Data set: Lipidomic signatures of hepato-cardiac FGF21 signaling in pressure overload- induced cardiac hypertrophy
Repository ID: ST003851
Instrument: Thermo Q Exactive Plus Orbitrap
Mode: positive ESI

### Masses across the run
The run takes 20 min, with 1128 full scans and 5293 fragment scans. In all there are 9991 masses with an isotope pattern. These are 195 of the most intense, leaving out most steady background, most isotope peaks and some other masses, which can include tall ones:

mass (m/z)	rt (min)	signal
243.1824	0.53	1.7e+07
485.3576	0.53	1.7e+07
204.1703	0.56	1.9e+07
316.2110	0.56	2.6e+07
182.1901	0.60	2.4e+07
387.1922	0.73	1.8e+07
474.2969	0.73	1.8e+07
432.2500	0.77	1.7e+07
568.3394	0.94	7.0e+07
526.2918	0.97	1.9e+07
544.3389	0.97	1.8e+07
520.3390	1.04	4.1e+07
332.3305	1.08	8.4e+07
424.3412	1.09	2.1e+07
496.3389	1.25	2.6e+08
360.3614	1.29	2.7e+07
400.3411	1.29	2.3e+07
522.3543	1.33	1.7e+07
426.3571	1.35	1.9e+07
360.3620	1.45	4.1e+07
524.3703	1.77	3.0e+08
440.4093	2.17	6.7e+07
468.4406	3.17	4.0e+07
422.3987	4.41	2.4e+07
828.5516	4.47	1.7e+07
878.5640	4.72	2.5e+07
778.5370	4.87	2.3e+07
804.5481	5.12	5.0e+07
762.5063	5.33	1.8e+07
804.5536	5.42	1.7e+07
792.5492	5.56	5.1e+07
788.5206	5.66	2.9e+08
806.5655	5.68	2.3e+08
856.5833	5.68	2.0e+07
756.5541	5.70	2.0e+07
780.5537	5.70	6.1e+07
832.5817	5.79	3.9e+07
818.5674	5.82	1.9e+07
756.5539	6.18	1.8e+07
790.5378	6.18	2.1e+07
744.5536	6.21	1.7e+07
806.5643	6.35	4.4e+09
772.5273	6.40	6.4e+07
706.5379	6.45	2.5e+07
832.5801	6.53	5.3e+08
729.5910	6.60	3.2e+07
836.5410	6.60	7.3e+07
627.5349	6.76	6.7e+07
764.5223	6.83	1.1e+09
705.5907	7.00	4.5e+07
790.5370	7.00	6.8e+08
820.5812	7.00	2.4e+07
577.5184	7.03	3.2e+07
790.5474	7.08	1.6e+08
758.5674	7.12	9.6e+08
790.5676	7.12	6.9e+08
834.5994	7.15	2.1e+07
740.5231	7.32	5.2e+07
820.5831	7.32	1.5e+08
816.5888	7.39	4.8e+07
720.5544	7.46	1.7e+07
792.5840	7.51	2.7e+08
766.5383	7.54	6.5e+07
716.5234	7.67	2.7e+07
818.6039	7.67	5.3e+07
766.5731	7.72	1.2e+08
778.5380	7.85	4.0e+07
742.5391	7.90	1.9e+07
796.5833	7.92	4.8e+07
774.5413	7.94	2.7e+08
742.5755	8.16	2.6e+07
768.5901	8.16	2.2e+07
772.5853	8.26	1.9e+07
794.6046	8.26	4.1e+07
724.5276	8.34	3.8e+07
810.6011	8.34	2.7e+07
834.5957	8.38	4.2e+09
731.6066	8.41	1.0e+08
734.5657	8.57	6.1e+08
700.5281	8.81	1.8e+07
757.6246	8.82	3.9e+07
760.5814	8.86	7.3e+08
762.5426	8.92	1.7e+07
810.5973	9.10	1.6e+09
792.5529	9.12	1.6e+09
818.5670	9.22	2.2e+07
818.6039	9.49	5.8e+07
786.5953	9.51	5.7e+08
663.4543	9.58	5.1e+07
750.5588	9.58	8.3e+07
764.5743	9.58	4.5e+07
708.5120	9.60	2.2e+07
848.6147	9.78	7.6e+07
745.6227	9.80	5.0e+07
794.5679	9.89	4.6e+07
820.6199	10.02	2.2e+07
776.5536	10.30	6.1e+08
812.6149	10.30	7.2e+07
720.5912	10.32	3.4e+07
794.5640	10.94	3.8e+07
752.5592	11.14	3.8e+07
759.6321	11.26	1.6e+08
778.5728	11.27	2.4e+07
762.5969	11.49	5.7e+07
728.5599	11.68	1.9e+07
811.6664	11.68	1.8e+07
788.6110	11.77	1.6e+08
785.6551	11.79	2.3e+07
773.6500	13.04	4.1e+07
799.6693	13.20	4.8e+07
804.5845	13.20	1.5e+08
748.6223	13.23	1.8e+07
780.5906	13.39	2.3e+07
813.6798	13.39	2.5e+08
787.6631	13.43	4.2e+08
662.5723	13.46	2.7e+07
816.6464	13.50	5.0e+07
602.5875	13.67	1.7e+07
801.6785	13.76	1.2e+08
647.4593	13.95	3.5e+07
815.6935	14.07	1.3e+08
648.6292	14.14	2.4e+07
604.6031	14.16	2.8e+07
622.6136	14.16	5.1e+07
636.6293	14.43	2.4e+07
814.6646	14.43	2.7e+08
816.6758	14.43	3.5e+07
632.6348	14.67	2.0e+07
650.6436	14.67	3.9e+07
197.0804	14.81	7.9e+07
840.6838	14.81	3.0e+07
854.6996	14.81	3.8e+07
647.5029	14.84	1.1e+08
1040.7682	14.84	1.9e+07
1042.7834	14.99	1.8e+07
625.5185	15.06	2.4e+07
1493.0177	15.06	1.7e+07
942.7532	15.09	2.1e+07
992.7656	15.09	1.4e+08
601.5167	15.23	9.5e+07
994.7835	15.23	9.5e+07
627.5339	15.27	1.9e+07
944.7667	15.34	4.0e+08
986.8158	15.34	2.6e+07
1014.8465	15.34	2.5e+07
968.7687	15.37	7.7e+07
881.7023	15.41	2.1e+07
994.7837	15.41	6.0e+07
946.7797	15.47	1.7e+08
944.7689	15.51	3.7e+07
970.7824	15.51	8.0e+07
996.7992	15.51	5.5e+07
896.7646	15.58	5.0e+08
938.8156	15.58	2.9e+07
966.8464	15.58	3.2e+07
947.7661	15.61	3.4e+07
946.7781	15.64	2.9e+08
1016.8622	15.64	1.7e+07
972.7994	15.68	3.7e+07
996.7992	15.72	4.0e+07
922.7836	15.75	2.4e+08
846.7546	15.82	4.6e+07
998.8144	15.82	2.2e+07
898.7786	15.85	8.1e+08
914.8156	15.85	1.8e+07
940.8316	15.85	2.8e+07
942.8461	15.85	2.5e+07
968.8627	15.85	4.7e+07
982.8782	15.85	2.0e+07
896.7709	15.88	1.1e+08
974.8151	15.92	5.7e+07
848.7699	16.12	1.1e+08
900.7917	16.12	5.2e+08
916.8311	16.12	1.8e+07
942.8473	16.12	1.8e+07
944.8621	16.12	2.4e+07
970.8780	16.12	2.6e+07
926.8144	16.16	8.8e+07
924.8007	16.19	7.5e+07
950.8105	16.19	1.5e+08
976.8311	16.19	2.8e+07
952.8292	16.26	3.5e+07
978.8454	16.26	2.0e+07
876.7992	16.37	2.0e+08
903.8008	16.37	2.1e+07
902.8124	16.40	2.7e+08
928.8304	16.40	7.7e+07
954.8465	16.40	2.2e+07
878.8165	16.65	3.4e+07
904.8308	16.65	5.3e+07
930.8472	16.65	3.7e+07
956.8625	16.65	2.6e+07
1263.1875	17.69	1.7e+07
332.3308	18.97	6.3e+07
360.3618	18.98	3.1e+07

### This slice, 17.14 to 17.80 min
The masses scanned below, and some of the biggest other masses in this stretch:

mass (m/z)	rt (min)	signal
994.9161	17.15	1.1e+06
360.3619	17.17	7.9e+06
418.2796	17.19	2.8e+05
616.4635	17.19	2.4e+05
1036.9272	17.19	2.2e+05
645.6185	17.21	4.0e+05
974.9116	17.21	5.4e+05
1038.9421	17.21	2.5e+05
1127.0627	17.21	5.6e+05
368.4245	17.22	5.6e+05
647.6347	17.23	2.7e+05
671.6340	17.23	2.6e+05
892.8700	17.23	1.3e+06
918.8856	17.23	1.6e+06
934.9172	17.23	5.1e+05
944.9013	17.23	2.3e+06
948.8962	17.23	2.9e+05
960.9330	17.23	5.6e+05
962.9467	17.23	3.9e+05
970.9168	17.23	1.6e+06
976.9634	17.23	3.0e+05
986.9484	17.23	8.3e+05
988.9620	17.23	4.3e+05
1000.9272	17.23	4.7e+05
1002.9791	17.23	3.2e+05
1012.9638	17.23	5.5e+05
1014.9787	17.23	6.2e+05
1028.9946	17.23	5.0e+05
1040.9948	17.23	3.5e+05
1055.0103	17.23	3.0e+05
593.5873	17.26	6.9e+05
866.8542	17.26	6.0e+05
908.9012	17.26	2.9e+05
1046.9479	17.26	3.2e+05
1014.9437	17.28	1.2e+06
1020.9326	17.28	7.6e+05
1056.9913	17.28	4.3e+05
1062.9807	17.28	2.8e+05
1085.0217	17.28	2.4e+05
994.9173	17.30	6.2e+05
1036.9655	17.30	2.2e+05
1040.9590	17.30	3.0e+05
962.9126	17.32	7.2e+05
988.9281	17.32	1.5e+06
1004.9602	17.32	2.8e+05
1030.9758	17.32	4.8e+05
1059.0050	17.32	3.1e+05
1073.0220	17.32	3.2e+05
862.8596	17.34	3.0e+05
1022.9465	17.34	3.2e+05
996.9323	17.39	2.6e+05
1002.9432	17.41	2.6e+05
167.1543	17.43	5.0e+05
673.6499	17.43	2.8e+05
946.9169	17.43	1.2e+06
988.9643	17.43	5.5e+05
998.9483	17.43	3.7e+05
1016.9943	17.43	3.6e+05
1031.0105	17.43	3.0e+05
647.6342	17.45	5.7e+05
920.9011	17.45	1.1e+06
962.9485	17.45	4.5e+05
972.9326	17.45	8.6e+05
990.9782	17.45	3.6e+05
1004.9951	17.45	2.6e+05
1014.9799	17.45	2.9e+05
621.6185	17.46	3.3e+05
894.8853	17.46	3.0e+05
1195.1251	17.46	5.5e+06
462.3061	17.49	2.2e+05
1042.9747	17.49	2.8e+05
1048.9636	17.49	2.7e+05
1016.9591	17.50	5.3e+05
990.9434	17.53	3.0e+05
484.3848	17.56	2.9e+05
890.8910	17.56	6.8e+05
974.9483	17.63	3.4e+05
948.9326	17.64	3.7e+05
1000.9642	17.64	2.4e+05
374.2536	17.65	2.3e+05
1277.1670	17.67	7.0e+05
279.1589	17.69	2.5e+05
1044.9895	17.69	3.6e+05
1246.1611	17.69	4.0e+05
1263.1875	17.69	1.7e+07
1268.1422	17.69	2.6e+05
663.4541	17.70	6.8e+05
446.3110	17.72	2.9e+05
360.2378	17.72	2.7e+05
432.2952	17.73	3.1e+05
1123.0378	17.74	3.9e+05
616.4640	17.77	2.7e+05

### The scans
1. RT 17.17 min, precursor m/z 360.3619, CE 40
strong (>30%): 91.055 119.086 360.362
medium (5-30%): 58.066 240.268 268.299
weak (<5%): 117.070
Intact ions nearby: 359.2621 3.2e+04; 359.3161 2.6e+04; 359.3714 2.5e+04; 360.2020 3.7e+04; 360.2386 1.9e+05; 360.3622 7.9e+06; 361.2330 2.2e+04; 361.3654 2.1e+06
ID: Likely formula C25H46N ([M]+, ion C25H46N+). Confidence 0.97. Class: Benzene and substituted derivatives.
Fragment ions:
  58.066: C3H8N+
  91.055: C7H7+
  117.070: C9H9+
  119.086: C9H11+
  240.268: C16H34N+
  268.299: C18H38N+
  360.362: C25H46N+ precursor
Possible structures for C25H46N [M]+ (probability):
  (4-ethylphenyl)methyl-dimethyl-tetradecylazanium, CCCCCCCCCCCCCC[N+](C)(C)Cc1ccc(CC)cc1 (49%)
  Cetalkonium, CCCCCCCCCCCCCCCC[N+](C)(C)Cc1ccccc1 (13%)
  none of these (38%)

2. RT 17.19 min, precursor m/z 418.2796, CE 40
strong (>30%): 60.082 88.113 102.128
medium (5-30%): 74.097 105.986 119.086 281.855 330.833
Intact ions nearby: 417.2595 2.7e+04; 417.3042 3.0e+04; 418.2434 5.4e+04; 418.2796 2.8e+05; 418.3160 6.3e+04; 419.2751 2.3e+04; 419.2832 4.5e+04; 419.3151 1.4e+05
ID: Tentative composition C21H40NO7+. Confidence 0.52.
Fragment ions:
  60.082: C3H10N+
  74.097: C4H12N+
  88.113: C5H14N+
  102.128: C6H16N+
  119.086: C9H11+

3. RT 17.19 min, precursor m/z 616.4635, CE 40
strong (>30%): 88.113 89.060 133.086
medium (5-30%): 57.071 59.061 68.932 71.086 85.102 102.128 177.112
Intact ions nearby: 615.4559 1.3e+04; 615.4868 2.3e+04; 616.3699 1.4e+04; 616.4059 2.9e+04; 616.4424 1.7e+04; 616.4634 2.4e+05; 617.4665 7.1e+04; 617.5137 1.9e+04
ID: Tentative composition C30H66NO11+. Confidence 0.77.
Fragment ions:
  57.071: C4H9+
  71.086: C5H11+
  85.102: C6H13+
  89.060: C4H9O2+
  133.086: C6H13O3+
  177.112: C8H17O4+

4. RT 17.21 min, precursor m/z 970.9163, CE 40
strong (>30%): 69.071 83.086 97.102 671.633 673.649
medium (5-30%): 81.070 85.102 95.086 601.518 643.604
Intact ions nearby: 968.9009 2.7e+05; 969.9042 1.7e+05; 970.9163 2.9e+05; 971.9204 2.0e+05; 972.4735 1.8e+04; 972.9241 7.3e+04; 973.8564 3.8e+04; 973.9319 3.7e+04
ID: Tentative composition C63H120NO5+. Confidence 0.57.
Fragment ions:
  69.071: C5H9+
  81.070: C6H9+
  83.086: C6H11+
  85.102: C6H13+
  95.086: C7H11+
  97.102: C7H13+
  601.518: C39H69O4+
  643.604: C43H79O3+
  671.633: C45H83O3+
  673.649: C45H85O3+

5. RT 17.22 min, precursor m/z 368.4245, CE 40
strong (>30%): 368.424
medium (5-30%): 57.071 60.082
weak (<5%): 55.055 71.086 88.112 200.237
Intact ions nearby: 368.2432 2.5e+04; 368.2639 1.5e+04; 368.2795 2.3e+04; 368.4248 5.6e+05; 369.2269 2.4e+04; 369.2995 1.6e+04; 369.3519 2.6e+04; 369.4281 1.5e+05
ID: Ion formula C25H54N+; adduct and structure open. Confidence 0.96. Class: Organonitrogen compounds.
Fragment ions:
  55.055: C4H7+
  57.071: C4H9+
  60.082: C3H10N+
  71.086: C5H11+
  88.112: C5H14N+
  200.237: C13H30N+
  368.424: C25H54N+ precursor

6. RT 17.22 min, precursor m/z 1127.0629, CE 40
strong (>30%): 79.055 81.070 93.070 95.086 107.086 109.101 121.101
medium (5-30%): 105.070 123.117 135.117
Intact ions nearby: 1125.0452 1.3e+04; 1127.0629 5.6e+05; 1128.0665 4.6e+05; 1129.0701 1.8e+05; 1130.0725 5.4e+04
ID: Tentative composition C80H136NO+. Confidence 0.62.
Fragment ions:
  79.055: C6H7+
  81.070: C6H9+
  93.070: C7H9+
  95.086: C7H11+
  105.070: C8H9+
  107.086: C8H11+
  109.101: C8H13+
  121.101: C9H13+
  123.117: C9H15+
  135.117: C10H15+
Possible structures for C80H132O [M+NH4]+ (probability):
  Dolichol-16, CC(C)=CCCC(C)=CCCC(C)=CCCC(C)=CCCC(C)=CCCC(C)=CCCC(C)=CCCC(C)=CCCC(C)=CCCC(C)=CCCC(C)=CCCC(C)=CCCC(C)=CCCC(C)=CCCC(C)=CCCC(C)CCO (29%)
  none of these (71%)

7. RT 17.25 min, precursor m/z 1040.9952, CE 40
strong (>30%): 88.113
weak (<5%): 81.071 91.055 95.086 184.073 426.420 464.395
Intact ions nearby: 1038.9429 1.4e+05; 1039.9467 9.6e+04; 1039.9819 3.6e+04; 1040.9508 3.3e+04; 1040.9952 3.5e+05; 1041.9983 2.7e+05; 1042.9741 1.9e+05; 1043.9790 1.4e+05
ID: Tentative composition C68H130NO5+. Confidence 0.59.
Fragment ions:
  81.071: C6H9+
  88.113: C5H14N+
Possible structures for C68H129NO5 [M+H]+ (probability):
  N-(omega-linoleoyloxydotricontanoyl)sphingosine, CCCCCC=CCC=CCCCCCCCC(=O)OCCCCCCCCCCCCCCCCCCCCCCCCCCCCCCCC(=O)NC(CO)C(O)C=CCCCCCCCCCCCCC (22%)
  none of these (78%)

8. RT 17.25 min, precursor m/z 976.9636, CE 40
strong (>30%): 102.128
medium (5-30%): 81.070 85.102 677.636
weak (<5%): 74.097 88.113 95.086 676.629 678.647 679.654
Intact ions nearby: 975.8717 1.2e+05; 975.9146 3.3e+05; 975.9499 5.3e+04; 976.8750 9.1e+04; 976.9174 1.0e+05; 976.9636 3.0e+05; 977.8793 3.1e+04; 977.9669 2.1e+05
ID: Tentative composition C63H126NO5+. This spectrum alone may not be enough to confirm it. Confidence 0.51.
Fragment ions:
  81.070: C6H9+
  85.102: C6H13+
  95.086: C7H11+

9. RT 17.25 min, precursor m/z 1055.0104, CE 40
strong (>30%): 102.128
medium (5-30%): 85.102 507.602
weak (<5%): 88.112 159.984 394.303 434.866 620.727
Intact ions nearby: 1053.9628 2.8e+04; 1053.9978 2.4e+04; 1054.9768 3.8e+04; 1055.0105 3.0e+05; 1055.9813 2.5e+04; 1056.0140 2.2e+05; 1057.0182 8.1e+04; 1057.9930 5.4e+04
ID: Low-mass fragments fit 102.128 C6H16N+, 85.102 C6H13+. Formula: undetermined. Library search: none.

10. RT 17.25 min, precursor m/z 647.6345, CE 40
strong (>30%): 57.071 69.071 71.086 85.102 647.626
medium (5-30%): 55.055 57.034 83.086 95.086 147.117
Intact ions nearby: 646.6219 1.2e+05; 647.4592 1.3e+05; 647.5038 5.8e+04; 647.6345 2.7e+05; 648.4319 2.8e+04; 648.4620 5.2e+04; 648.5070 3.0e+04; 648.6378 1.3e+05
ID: Low-mass fragments fit 147.117 C11H15+, 95.086 C7H11+, 85.102 C6H13+, 83.086 C6H11+, 71.086 C5H11+, 69.071 C5H9+, 57.071 C4H9+, 57.034 C3H5O+, 55.055 C4H7+. Formula: undetermined. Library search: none.

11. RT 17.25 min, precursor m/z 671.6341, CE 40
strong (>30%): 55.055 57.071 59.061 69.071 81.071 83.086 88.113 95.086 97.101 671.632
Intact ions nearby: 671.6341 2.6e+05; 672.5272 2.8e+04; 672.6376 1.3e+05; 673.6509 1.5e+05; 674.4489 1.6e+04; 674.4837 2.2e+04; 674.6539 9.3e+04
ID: Comes out with scan 4, which has this ion among its fragments, so it may be a piece broken off in the ion source. Without that clue: Tentative composition C45H83O3+. This ion alone may not settle the call. Confidence 0.61.
Fragment ions:
  55.055: C4H7+
  57.071: C4H9+
  69.071: C5H9+
  81.071: C6H9+
  83.086: C6H11+
  95.086: C7H11+
  97.101: C7H13+
  671.632: C45H83O3+ precursor

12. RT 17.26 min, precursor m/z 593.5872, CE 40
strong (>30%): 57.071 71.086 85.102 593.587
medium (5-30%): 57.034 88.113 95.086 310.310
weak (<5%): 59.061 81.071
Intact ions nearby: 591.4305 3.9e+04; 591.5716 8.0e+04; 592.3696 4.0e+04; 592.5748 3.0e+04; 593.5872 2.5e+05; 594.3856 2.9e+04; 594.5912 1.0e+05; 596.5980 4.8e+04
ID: Ranked ion formulas (unconfirmed): C39H77O3+, score 0.89. If right, neutral C39H76O3, [M+H]+. If C39H77O3+: assigned product ions: 95.086 C7H11+, 85.102 C6H13+, 81.071 C6H9+, 71.086 C5H11+, 57.071 C4H9+, 57.034 C3H5O+. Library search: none.

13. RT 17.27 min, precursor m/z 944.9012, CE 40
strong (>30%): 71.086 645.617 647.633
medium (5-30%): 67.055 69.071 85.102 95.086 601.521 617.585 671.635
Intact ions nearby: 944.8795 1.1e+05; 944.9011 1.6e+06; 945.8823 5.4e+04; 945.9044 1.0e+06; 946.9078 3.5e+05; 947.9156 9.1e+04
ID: Tentative composition C61H118NO5+.
Fragment ions:
  67.055: C5H7+
  69.071: C5H9+
  71.086: C5H11+
  85.102: C6H13+
  95.086: C7H11+
  617.585: C41H77O3+
  645.617: C43H81O3+
  647.633: C43H83O3+
  671.635: C45H83O3+

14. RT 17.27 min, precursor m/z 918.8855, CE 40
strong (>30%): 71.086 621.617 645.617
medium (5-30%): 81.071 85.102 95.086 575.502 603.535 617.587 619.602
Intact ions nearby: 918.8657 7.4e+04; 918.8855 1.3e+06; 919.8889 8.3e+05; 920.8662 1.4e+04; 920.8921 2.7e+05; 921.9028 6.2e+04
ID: Likely formula C59H112O5 ([M+NH4]+, ion C59H116NO5+). Confidence 0.88.
Fragment ions:
  71.086: C5H11+
  81.071: C6H9+
  85.102: C6H13+
  95.086: C7H11+
  617.587: C41H77O3+
  619.602: C41H79O3+
  621.617: C41H81O3+
  645.617: C43H81O3+

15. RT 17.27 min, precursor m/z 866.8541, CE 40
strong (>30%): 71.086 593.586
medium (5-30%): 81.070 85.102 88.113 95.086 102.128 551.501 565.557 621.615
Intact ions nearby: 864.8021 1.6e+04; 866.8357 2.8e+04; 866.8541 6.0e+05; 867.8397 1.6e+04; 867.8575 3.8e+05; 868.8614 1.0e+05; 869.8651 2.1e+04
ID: Tentative composition C55H112NO5+.
Fragment ions:
  71.086: C5H11+
  81.070: C6H9+
  85.102: C6H13+
  95.086: C7H11+
  565.557: C37H73O3+
  593.586: C39H77O3+

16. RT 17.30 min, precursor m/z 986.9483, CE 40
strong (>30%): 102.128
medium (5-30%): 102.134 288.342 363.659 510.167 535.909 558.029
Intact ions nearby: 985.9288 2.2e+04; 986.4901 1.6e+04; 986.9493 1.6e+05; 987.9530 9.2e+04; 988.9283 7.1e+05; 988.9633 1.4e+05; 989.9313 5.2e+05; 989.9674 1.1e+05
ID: Tentative composition C64H124NO5+. This ion alone may not settle the call.

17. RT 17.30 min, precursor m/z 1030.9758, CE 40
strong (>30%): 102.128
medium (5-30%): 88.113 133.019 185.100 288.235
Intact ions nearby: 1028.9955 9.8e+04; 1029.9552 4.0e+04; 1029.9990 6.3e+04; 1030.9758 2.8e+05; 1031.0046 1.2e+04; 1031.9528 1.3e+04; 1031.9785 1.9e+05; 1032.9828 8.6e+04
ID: Tentative composition C66H128NO6+. This scan alone may not settle the call. Confidence 0.70.
Fragment ions:
  288.235: C19H30NO+

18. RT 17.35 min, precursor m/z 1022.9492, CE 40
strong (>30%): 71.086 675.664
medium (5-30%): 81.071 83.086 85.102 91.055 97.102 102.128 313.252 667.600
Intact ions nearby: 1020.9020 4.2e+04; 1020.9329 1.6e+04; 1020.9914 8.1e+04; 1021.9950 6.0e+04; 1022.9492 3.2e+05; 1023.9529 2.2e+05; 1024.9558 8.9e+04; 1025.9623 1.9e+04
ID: Tentative composition C67H124NO5+. This ion alone may not settle the call. Confidence 0.54.
Fragment ions:
  71.086: C5H11+
  81.071: C6H9+
  83.086: C6H11+
  85.102: C6H13+
  91.055: C7H7+
  97.102: C7H13+
  102.128: C6H16N+
  313.252: C22H33O+
  675.664: C45H87O3+

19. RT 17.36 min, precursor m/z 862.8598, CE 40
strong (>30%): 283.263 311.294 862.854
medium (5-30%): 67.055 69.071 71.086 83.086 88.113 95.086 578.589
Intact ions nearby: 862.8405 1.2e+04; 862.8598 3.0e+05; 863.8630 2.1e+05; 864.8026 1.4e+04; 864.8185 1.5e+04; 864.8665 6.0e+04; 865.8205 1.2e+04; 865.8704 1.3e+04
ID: Low-mass fragments fit 95.086 C7H11+, 88.113 C5H14N+, 83.086 C6H11+, 71.086 C5H11+, 69.071 C5H9+, 67.055 C5H7+. Formula: undetermined. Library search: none.

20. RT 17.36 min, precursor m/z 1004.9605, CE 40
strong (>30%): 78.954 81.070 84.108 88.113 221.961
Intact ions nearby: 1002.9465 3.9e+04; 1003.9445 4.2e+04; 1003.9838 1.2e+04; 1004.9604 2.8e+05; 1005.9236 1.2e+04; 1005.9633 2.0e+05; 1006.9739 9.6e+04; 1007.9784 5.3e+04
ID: Tentative composition C64H126NO6+. This scan alone may not settle the call. Confidence 0.89.
Fragment ions:
  81.070: C6H9+

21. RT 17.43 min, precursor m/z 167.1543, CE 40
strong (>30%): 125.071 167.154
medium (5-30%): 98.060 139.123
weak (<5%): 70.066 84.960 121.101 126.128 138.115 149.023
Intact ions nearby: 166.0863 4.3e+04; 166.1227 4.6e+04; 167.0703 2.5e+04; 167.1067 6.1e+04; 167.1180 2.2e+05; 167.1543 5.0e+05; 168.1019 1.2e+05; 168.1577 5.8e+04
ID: Tentative composition C10H19N2+.

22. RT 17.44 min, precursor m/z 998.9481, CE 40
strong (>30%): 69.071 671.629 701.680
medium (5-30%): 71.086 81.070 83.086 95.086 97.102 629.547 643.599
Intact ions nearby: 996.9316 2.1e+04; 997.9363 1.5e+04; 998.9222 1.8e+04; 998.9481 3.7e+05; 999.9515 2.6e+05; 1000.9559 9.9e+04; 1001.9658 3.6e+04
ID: Tentative composition C65H124NO5+. This ion alone may not settle the call. Confidence 0.70.
Fragment ions:
  69.071: C5H9+
  71.086: C5H11+
  81.070: C6H9+
  83.086: C6H11+
  95.086: C7H11+
  97.102: C7H13+
  701.680: C47H89O3+

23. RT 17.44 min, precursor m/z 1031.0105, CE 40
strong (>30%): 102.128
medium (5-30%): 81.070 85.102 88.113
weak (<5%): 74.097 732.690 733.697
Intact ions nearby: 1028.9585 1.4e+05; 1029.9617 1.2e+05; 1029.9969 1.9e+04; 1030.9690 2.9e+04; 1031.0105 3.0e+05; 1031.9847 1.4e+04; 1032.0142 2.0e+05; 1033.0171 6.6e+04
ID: Low-mass fragments fit 102.128 C6H16N+, 88.113 C5H14N+, 85.102 C6H13+, 81.070 C6H9+. Formula: undetermined. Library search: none.

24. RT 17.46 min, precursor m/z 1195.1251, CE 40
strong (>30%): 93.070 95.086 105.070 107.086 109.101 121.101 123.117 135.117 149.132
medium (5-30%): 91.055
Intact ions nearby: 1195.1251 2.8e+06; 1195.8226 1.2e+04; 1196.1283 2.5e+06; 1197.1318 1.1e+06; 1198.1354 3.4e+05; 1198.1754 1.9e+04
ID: Low-mass fragments fit 149.132 C11H17+, 135.117 C10H15+, 123.117 C9H15+, 121.101 C9H13+, 109.101 C8H13+, 107.086 C8H11+, 105.070 C8H9+, 95.086 C7H11+, 93.070 C7H9+, 91.055 C7H7+. Formula: undetermined. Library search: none.

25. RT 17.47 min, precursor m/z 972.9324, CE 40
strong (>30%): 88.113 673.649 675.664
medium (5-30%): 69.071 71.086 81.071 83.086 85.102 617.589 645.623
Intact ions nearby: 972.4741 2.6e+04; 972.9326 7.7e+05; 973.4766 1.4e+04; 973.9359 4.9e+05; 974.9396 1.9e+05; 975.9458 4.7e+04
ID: Tentative composition C63H122NO5+. This ion alone may not settle the call. Confidence 0.80.
Fragment ions:
  69.071: C5H9+
  71.086: C5H11+
  81.071: C6H9+
  83.086: C6H11+
  85.102: C6H13+
  88.113: C5H14N+
  617.589: C41H77O3+
  645.623: C43H81O3+
  673.649: C45H85O3+
  675.664: C45H87O3+

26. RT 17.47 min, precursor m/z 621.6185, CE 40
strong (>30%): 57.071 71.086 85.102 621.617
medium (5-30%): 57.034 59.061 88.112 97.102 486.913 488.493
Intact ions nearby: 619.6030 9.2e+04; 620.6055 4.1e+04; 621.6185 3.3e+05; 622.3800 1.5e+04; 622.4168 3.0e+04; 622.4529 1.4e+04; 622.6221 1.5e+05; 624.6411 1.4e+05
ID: Ranked ion formulas (unconfirmed): C41H81O3+, score 0.90. If right, neutral C41H80O3, [M+H]+. If C41H81O3+: fragments: 97.102 C7H13+, 85.102 C6H13+, 71.086 C5H11+, 57.071 C4H9+, 57.034 C3H5O+. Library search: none.

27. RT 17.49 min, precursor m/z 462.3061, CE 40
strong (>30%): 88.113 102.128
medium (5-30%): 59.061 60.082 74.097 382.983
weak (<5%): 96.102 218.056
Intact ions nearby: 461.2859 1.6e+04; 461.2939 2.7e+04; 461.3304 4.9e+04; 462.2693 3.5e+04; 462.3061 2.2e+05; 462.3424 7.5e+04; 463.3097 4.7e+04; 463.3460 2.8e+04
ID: Low-mass fragments fit 102.128 C6H16N+, 88.113 C5H14N+, 74.097 C4H12N+, 60.082 C3H10N+, 59.061 C2H7N2+. Formula: undetermined. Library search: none.

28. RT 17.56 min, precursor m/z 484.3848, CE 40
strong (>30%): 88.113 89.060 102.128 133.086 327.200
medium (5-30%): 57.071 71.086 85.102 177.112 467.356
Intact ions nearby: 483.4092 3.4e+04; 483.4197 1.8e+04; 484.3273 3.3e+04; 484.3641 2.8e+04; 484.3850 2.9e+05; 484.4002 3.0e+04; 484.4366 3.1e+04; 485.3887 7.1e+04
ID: Tentative composition C24H54NO8+. Confidence 0.85. Class: Organooxygen compounds.
Fragment ions:
  57.071: C4H9+
  71.086: C5H11+
  85.102: C6H13+
  89.060: C4H9O2+
  133.086: C6H13O3+
  177.112: C8H17O4+

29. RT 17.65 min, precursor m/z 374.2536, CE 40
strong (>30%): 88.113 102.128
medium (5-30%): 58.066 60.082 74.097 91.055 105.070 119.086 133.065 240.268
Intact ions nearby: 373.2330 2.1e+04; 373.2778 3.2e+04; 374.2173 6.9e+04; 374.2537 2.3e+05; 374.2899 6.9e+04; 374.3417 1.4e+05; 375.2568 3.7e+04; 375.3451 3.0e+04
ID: Tentative composition C19H36NO6+. Confidence 0.73. The spectrum may be mixed.
Fragment ions:
  58.066: C3H8N+
  60.082: C3H10N+
  74.097: C4H12N+
  88.113: C5H14N+
  91.055: C7H7+
  102.128: C6H16N+
  105.070: C8H9+
  119.086: C9H11+
  133.065: C9H9O+

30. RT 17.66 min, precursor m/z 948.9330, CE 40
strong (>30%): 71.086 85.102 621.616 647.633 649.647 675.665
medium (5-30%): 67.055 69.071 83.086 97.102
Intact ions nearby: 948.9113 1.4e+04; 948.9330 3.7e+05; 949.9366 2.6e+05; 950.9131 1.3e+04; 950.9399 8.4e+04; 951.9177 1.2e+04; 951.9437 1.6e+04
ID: Tentative composition C61H122NO5+.
Fragment ions:
  67.055: C5H7+
  69.071: C5H9+
  71.086: C5H11+
  83.086: C6H11+
  85.102: C6H13+
  97.102: C7H13+
  647.633: C43H83O3+
  675.665: C45H87O3+

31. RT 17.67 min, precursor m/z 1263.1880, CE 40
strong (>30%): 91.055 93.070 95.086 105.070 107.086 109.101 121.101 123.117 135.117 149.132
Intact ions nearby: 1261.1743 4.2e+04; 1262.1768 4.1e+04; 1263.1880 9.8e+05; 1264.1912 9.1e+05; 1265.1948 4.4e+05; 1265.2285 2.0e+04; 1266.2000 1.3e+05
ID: Low-mass fragments fit 149.132 C11H17+, 135.117 C10H15+, 123.117 C9H15+, 121.101 C9H13+, 109.101 C8H13+, 107.086 C8H11+, 105.070 C8H9+, 95.086 C7H11+, 93.070 C7H9+, 91.055 C7H7+. Formula: undetermined. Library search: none.

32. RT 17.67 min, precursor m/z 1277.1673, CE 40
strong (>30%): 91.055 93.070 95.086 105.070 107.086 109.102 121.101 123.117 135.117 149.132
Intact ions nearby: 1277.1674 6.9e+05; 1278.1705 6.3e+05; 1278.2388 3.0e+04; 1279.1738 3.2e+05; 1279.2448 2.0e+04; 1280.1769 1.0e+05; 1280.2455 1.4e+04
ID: Low-mass fragments fit 149.132 C11H17+, 135.117 C10H15+, 123.117 C9H15+, 121.101 C9H13+, 109.102 C8H13+, 107.086 C8H11+, 105.070 C8H9+, 95.086 C7H11+, 93.070 C7H9+, 91.055 C7H7+. Formula: undetermined. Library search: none.

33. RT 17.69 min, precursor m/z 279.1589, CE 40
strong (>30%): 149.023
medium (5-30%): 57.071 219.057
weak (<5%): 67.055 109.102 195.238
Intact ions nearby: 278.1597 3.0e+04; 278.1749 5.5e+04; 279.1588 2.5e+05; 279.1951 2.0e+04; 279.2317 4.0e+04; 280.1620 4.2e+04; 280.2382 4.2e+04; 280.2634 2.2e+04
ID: [M+H]+ of C16H22O4; probably Dibutyl phthalate, CCCCOC(=O)c1ccccc1C(=O)OCCCC or a near isomer. Confidence 0.80. Class: Benzene and substituted derivatives.
Fragment ions:
  57.071: C4H9+
  149.023: C8H5O3+

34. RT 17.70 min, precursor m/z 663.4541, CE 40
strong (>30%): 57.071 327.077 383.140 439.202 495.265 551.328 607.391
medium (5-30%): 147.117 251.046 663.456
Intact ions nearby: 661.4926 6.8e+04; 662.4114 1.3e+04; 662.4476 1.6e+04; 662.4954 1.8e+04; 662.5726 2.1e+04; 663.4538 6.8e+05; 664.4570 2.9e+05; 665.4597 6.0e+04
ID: Losses from the precursor: C4H8 to 607.391. Low-mass fragments fit 147.117 C11H15+, 57.071 C4H9+. Formula: undetermined. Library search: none.

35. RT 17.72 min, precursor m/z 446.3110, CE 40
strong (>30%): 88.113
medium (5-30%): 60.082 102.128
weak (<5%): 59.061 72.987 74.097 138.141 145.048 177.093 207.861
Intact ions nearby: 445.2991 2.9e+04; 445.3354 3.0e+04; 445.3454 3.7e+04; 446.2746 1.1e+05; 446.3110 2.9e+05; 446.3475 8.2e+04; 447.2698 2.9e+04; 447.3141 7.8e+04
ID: Low-mass fragments fit 102.128 C6H16N+, 88.113 C5H14N+, 60.082 C3H10N+. Formula: undetermined. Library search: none.

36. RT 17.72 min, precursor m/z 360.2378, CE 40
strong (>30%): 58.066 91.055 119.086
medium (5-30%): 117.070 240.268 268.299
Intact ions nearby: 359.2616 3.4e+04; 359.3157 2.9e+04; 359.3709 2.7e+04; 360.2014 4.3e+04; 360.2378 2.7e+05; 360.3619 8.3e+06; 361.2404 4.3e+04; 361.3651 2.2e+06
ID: Tentative composition C18H34NO6+. This spectrum alone may not be enough to confirm it. Confidence 0.51. The spectrum may be mixed.
Fragment ions:
  58.066: C3H8N+
  91.055: C7H7+
  117.070: C9H9+
  119.086: C9H11+

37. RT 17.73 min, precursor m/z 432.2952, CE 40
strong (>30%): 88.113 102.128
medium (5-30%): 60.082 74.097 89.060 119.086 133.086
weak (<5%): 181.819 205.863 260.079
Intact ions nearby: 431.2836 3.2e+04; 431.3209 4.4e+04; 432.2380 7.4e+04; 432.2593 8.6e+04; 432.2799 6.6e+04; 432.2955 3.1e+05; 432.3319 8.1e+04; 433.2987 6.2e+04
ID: Ranked ion formulas (unconfirmed): C22H42NO7+, score 0.75. If C22H42NO7+: fragments: 133.086 C6H13O3+, 119.086 C9H11+, 102.128 C6H16N+, 89.060 C4H9O2+, 88.113 C5H14N+, 74.097 C4H12N+, 60.082 C3H10N+. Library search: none. The spectrum may be mixed.

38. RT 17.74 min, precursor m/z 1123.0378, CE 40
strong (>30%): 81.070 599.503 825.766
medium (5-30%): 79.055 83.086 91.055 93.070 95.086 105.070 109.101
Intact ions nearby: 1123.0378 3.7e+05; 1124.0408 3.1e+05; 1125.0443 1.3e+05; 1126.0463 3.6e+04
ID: Ion formula C73H136NO6+; adduct and structure open.

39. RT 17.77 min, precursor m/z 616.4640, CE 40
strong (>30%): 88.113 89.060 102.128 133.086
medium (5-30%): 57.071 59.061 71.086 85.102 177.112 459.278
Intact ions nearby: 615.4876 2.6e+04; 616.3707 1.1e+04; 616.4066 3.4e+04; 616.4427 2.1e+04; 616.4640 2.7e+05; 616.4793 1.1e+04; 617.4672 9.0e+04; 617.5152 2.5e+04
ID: Tentative composition C30H66NO11+. Confidence 0.77.
Fragment ions:
  57.071: C4H9+
  71.086: C5H11+
  85.102: C6H13+
  89.060: C4H9O2+
  133.086: C6H13O3+
  177.112: C8H17O4+

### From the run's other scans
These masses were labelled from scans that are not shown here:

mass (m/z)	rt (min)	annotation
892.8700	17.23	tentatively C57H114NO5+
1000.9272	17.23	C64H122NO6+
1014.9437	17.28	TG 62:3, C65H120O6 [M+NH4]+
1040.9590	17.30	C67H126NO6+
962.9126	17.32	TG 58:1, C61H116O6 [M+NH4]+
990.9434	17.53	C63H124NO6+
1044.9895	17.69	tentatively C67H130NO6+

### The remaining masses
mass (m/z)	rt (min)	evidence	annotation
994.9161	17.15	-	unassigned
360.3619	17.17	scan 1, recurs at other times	probably C25H46N [M]+ (perhaps background, or a peak's tail)
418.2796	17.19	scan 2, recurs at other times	tentatively C21H40NO7+ (perhaps background, or a peak's tail)
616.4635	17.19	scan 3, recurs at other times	tentatively C30H66NO11+ (perhaps background, or a peak's tail)
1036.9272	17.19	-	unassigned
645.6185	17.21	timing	probably an in-source fragment of the molecule that gives 918.8856 (C59H112O5)
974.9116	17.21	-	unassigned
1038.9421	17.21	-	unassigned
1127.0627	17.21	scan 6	tentatively C80H136NO+
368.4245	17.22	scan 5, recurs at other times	C25H54N+ (perhaps background, or a peak's tail)
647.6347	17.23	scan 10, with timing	probably an in-source fragment of the molecule that gives 944.9013 (tentatively C61H118NO5+)
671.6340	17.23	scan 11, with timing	C45H83O3+, probably an in-source fragment of the molecule that gives 944.9013 (tentatively C61H118NO5+)
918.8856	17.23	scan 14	probably C59H112O5 [M+NH4]+
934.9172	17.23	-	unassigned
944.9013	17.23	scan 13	tentatively C61H118NO5+
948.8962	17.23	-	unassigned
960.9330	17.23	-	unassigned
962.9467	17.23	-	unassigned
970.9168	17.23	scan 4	tentatively C63H120NO5+
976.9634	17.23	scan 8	tentatively C63H126NO5+
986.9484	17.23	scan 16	tentatively C64H124NO5+
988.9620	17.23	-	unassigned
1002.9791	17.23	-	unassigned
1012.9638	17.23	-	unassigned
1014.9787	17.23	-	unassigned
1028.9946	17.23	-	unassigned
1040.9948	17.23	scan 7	tentatively C68H130NO5+
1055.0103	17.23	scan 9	unassigned
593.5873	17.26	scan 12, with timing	probably an in-source fragment of the molecule that gives 866.8542 (tentatively C55H112NO5+)
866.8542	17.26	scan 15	tentatively C55H112NO5+
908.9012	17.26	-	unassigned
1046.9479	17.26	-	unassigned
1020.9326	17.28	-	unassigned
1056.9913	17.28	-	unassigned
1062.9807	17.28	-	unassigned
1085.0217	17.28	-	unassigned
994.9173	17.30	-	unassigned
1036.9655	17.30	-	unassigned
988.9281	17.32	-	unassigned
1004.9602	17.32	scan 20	tentatively C64H126NO6+
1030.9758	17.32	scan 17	tentatively C66H128NO6+
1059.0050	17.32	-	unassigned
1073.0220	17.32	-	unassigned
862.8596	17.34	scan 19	unassigned
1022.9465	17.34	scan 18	tentatively C67H124NO5+
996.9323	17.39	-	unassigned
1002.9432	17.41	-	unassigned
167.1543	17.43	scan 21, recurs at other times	tentatively C10H19N2+ (perhaps background, or a peak's tail)
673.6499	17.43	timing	probably an in-source fragment of the molecule that gives 972.9326 (tentatively C63H122NO5+)
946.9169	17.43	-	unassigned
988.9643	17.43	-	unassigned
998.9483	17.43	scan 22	tentatively C65H124NO5+
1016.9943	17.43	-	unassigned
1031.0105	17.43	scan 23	unassigned
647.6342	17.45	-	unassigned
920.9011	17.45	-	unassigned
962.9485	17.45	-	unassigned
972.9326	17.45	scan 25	tentatively C63H122NO5+
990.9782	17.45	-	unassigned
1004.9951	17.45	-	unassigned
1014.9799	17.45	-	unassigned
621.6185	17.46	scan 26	unassigned
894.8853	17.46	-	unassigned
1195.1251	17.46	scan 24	unassigned
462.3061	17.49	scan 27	unassigned
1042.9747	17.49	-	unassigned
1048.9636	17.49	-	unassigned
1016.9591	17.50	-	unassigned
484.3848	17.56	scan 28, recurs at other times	tentatively C24H54NO8+ (perhaps background, or a peak's tail)
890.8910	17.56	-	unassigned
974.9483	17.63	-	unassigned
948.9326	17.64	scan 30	tentatively C61H122NO5+
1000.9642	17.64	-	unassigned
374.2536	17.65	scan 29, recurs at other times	tentatively C19H36NO6+ (the spectrum may be mixed) (perhaps background, or a peak's tail)
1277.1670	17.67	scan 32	unassigned
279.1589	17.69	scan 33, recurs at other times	likely Dibutyl phthalate or an isomer, C16H22O4 [M+H]+, usually a lab contaminant (perhaps background, or a peak's tail)
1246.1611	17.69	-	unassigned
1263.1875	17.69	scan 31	unassigned
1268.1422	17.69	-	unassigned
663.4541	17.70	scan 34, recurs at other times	unassigned (perhaps background, or a peak's tail)
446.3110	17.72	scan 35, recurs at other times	unassigned (perhaps background, or a peak's tail)
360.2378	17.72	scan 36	tentatively C18H34NO6+ (the spectrum may be mixed)
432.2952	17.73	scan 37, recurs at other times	unassigned (perhaps background, or a peak's tail)
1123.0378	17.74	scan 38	probably C73H136NO6+
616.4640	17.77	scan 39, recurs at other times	tentatively C30H66NO11+ (perhaps background, or a peak's tail)

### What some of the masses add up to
- At 17.23 min, 2 masses probably come from one molecule, C59H112O5: 918.8856 [M+NH4]+ and 645.6185 fragment.